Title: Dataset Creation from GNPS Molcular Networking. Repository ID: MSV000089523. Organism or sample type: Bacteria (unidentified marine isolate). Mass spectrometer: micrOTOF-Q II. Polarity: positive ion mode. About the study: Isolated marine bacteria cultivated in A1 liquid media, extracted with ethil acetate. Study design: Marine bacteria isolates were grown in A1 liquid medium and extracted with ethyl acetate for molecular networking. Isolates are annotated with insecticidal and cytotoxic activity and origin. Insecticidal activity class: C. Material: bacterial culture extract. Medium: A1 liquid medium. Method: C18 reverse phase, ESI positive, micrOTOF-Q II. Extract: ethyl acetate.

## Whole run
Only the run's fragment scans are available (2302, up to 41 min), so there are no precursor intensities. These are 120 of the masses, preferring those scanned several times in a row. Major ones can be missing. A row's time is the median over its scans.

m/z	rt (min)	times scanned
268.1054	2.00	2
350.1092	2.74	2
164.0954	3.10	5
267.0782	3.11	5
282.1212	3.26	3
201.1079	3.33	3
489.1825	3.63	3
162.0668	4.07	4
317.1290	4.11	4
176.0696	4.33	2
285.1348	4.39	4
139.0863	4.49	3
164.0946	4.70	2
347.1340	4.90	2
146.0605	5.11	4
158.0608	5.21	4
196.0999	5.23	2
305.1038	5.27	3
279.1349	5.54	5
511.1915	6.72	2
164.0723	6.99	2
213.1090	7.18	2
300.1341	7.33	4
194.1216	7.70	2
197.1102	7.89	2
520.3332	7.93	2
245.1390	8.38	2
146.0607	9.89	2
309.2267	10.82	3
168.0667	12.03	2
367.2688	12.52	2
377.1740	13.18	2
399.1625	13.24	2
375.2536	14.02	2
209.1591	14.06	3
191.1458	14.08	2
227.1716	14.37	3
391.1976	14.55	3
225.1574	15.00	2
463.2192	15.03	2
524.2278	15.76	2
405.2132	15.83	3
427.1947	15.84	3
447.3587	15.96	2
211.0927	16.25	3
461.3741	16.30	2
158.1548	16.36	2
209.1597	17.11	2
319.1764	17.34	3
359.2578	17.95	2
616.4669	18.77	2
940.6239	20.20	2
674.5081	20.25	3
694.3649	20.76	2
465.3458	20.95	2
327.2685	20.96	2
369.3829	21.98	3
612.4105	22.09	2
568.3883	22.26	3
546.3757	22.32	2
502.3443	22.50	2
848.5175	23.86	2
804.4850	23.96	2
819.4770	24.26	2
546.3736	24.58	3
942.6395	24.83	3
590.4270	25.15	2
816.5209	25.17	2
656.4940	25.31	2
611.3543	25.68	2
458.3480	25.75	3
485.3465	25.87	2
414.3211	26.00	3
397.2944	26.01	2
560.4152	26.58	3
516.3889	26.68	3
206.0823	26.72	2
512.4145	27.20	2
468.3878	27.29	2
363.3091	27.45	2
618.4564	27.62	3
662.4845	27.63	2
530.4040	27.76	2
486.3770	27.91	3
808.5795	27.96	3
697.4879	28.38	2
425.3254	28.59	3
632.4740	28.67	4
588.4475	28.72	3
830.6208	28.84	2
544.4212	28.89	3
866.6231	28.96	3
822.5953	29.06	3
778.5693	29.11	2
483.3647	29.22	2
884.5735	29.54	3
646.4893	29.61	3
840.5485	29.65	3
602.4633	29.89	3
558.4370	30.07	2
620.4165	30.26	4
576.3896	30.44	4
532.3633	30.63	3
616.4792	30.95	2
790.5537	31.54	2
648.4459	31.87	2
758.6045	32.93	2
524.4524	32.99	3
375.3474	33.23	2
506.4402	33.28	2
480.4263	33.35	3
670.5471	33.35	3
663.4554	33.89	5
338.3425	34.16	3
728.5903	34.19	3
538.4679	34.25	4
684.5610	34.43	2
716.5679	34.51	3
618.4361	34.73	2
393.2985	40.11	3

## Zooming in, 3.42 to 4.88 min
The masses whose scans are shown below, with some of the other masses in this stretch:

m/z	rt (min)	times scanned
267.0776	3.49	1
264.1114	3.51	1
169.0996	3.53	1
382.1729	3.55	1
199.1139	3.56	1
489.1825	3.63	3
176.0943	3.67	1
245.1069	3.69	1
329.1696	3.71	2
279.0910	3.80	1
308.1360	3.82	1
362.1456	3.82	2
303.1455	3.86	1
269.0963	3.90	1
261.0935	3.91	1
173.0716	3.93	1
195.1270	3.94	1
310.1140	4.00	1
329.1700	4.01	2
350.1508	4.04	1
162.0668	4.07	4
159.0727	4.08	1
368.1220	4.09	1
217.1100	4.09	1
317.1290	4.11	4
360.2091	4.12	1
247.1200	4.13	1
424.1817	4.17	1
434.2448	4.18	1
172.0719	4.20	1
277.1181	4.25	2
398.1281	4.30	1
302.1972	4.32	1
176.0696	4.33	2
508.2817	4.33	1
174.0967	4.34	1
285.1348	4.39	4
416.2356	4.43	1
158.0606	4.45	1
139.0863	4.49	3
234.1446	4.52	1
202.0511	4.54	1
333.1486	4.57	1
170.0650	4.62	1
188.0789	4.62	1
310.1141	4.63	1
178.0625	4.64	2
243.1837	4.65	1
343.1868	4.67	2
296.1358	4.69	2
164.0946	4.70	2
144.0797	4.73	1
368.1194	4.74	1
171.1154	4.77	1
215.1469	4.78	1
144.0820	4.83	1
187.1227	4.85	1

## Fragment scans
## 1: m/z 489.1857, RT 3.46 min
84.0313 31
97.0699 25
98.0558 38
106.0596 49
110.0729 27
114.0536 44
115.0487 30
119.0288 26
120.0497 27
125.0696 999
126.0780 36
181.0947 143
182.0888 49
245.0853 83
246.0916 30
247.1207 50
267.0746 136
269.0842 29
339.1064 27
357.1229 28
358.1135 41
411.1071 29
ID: Ion formula probably C20H33N4O6S2+. This scan alone may not settle the call. Confidence 0.68.
Peak formulas, by exact mass: 114.0536: C5H8NO2+ | 125.0696: C6H9N2O+ | 181.0947: C9H13N2O2+ | 358.1135: C16H24NO4S2+ (C4H9N3O2 lost)

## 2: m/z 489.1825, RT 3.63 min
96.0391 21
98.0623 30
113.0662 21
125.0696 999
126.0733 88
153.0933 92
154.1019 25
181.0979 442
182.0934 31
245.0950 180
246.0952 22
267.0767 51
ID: Ion formula probably C20H33N4O6S2+. Confidence 0.81.
Peak formulas, by exact mass: 125.0696: C6H9N2O+

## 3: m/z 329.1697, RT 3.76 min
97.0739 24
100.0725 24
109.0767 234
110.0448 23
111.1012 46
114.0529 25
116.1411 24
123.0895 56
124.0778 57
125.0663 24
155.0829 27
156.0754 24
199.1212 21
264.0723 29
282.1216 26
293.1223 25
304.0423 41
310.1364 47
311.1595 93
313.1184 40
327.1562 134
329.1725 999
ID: Neutral losses: H2O to 311.1595. Low-mass fragments fit 116.1411 C7H18N+, 109.0767 C6H9N2+.

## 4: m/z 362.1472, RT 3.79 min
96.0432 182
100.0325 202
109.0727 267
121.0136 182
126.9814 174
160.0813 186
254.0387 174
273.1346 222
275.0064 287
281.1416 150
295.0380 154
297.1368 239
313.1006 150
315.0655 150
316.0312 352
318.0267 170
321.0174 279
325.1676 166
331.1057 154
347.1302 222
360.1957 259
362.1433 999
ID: Neutral losses: CH5N to 331.1057.

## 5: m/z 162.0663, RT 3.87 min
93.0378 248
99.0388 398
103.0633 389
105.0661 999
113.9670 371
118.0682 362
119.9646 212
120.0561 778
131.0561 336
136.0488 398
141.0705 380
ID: Composition C8H8N3O+; not identified further. This scan alone may not settle the call. Much of the strong signal is not assigned to this ion.

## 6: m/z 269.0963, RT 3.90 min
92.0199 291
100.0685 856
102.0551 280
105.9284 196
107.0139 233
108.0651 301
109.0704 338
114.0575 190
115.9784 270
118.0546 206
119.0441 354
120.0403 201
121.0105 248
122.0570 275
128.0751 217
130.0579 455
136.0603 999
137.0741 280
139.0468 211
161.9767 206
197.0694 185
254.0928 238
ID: Neutral losses: C2H8NO4P to 128.0751. Low-mass fragments fit 102.0551 C4H8NO2+.

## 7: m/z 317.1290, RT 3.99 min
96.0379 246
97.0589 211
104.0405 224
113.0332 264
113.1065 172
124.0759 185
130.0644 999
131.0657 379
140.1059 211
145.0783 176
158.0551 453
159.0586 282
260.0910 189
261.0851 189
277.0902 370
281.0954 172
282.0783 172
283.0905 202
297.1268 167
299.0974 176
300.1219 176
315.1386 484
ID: Low-mass fragments fit 113.1065 C6H13N2+.

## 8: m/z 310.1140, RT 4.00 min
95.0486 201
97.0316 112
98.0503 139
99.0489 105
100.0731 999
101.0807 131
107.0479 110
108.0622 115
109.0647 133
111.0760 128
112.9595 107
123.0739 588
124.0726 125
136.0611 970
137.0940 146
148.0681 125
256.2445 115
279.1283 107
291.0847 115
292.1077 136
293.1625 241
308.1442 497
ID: Unassigned.

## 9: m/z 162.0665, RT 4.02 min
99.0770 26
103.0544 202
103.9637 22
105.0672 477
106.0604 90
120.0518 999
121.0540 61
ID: Composition C8H8N3O+; not identified further. This scan alone may not settle the call. Much of the strong signal is not assigned to this ion.

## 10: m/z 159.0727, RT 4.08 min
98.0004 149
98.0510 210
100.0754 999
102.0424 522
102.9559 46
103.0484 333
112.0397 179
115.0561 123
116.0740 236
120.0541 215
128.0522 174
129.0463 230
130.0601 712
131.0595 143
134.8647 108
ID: Low-mass fragments fit 103.0484 C3H7N2O2+.

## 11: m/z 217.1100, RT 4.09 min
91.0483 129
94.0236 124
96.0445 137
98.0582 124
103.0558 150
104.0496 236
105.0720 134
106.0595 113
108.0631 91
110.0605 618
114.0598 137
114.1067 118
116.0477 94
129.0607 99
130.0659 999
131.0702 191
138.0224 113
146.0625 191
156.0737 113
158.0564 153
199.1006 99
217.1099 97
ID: Candidate ion formulas, none certain: C11H13N4O+ 0.14.

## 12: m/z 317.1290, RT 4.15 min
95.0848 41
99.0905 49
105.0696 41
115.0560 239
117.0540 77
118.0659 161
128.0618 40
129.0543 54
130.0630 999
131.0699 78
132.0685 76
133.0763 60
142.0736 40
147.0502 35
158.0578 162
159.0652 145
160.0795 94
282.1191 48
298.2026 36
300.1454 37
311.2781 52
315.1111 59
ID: Ion formula probably C20H17N2O2+. Confidence 0.61.
Peak formulas, by exact mass: 105.0696: C8H9+ | 118.0659: C8H8N+ (C12H9NO2 lost) | 130.0630: C9H8N+ (C11H9NO2 lost) | 133.0763: C8H9N2+ (C12H8O2 lost) | 158.0578: C10H8NO+ (C10H9NO lost)

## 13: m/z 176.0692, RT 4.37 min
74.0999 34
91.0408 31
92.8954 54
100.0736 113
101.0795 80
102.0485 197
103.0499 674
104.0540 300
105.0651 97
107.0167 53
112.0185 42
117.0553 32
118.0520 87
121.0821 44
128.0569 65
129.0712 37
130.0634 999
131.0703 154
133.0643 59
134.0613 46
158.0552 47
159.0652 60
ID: Composition C10H10NO2+; not identified further. This scan alone may not settle the call. Much of the strong signal is not assigned to this ion.

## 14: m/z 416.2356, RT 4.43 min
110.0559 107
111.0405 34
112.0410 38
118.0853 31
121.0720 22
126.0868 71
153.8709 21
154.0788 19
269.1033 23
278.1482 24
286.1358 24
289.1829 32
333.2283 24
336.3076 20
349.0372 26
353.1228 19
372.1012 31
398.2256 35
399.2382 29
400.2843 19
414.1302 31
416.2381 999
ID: Neutral losses: H2O to 398.2256. Low-mass fragments fit 118.0853 C5H12NO2+.

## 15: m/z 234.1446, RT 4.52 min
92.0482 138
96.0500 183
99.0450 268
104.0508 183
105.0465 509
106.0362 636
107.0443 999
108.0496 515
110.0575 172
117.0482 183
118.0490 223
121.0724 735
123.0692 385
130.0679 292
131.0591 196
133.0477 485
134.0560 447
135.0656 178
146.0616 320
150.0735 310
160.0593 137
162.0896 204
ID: Low-mass fragments fit 118.0490 C4H8NO3+. Candidate ion formulas, none certain: C9H20N3O4+ 0.09.

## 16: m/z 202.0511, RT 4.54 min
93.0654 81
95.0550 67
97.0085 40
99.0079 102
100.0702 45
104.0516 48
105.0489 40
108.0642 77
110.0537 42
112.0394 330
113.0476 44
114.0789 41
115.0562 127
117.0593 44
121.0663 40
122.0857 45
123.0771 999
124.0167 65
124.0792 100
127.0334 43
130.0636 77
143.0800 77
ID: Low-mass fragments fit 112.0394 C5H6NO2+, 99.0079 C4H3O3+.

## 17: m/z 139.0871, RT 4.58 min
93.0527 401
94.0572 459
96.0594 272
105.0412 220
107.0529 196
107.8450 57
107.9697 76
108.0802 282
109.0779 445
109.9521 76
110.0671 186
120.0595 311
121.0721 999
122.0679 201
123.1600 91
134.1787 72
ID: Composition C7H11N2O+; not identified further. This scan alone may not settle the call. Much of the strong signal is not assigned to this ion.

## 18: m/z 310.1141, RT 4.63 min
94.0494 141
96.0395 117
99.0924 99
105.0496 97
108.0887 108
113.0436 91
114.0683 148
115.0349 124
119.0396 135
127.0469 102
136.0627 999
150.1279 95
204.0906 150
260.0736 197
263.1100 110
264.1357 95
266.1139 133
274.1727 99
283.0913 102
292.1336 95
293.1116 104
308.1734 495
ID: Low-mass fragments fit 150.1279 C10H16N+, 99.0924 C5H11N2+.

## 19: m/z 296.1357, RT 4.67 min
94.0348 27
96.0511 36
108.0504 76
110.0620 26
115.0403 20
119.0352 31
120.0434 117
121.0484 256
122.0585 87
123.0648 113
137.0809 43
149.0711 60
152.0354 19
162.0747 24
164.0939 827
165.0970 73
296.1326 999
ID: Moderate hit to N6,N6-Dimethyladenosine, CN(C)c1ncnc2c1ncn2C1OC(CO)C(O)C1O; C12H17N5O4 as [M+H]+. The formula is firmer than the structure. Compound class: Nucleosides, nucleotides, and analogues > Purine nucleosides.
Peak formulas, by exact mass: 120.0434: C7H6NO+ (C5H12N4O3 lost) | 121.0484: C4H9O4+ (C8H9N5 lost) | 122.0585: C7H8NO+ (C5H10N4O3 lost) | 149.0711: C8H9N2O+ (C4H9N3O3 lost) | 162.0747: C6H12NO4+ (C6H6N4 lost) | 296.1326: C12H18N5O4+ precursor

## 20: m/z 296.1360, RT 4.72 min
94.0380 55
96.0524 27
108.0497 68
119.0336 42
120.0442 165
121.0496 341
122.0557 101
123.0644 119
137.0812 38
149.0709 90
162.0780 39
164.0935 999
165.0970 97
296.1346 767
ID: Level 2: N6,N6-Dimethyladenosine | C12H17N5O4 | [M+H]+ | CN(C)c1ncnc2c1ncn2C1OC(CO)C(O)C1O. Class: Nucleosides, nucleotides, and analogues / Purine nucleosides.
Peak formulas, by exact mass: 94.0380: C4H4N3+ | 120.0442: C7H6NO+ (C5H12N4O3 lost) | 149.0709: C8H9N2O+ (C4H9N3O3 lost) | 296.1346: C12H18N5O4+ precursor

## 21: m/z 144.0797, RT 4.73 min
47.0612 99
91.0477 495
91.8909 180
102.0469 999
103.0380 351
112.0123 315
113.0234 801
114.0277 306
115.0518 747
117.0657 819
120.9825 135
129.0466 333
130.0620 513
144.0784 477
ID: Ion formula probably C10H10N+. This scan alone may not settle the call. Much of the strong signal is not assigned to this ion.

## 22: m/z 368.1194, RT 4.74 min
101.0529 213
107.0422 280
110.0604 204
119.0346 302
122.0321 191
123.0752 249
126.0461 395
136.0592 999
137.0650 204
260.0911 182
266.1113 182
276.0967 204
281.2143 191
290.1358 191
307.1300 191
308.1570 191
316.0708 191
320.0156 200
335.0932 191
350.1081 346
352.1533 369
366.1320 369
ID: Neutral losses: H2O to 350.1081.

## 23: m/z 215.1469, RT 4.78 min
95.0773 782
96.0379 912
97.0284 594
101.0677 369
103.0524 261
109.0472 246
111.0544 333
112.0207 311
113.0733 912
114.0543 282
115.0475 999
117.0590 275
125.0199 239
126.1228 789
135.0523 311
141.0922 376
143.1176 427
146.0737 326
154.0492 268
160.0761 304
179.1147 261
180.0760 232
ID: No confident match or formula.

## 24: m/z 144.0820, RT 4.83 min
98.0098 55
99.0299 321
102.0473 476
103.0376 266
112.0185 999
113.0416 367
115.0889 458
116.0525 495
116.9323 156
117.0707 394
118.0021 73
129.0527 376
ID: Neutral losses: HCN to 117.0707.

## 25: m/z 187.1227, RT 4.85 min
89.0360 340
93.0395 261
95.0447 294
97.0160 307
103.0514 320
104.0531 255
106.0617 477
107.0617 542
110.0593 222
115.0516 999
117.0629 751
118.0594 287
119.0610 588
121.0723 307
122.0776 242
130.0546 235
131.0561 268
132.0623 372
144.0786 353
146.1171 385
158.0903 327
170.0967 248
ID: Neutral losses: NH3 to 170.0967, C5H8 to 119.0610.

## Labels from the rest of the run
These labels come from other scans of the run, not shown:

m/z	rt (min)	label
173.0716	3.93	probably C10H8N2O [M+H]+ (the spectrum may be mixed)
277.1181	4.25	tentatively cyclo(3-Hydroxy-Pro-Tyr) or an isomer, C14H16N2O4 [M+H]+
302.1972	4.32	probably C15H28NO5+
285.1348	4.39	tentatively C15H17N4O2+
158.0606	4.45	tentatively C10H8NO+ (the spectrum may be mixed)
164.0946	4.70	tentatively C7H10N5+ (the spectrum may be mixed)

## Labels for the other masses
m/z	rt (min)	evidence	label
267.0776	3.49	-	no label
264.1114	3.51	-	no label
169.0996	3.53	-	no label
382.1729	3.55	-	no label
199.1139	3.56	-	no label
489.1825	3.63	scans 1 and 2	tentatively C20H33N4O6S2+
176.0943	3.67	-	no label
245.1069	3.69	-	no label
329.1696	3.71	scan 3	no label
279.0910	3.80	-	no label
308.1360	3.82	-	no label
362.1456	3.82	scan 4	no label
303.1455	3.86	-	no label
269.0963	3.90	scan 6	no label
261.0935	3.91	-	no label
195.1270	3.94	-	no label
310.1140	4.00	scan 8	no label
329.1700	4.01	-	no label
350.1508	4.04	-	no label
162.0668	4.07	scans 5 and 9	probably C8H8N3O+ (the spectrum may be mixed)
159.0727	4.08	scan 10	no label
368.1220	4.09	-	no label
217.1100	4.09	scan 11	no label
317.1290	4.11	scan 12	tentatively C20H17N2O2+
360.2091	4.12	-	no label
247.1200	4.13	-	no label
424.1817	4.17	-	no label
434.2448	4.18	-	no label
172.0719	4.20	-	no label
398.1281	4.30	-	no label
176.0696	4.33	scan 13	probably C10H10NO2+ (the spectrum may be mixed)
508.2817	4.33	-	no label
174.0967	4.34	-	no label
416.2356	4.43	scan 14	no label
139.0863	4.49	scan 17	probably C7H11N2O+ (the spectrum may be mixed)
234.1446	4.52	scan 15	no label
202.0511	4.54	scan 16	no label
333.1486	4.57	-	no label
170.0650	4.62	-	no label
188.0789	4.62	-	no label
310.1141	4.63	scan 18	no label
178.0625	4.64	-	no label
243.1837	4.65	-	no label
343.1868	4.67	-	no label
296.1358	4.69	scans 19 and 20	putatively N6,N6-Dimethyladenosine, C12H17N5O4 [M+H]+
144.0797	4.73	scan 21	tentatively C10H10N+ (the spectrum may be mixed)
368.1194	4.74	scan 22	no label
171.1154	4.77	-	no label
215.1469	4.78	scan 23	no label
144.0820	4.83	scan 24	no label
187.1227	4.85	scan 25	no label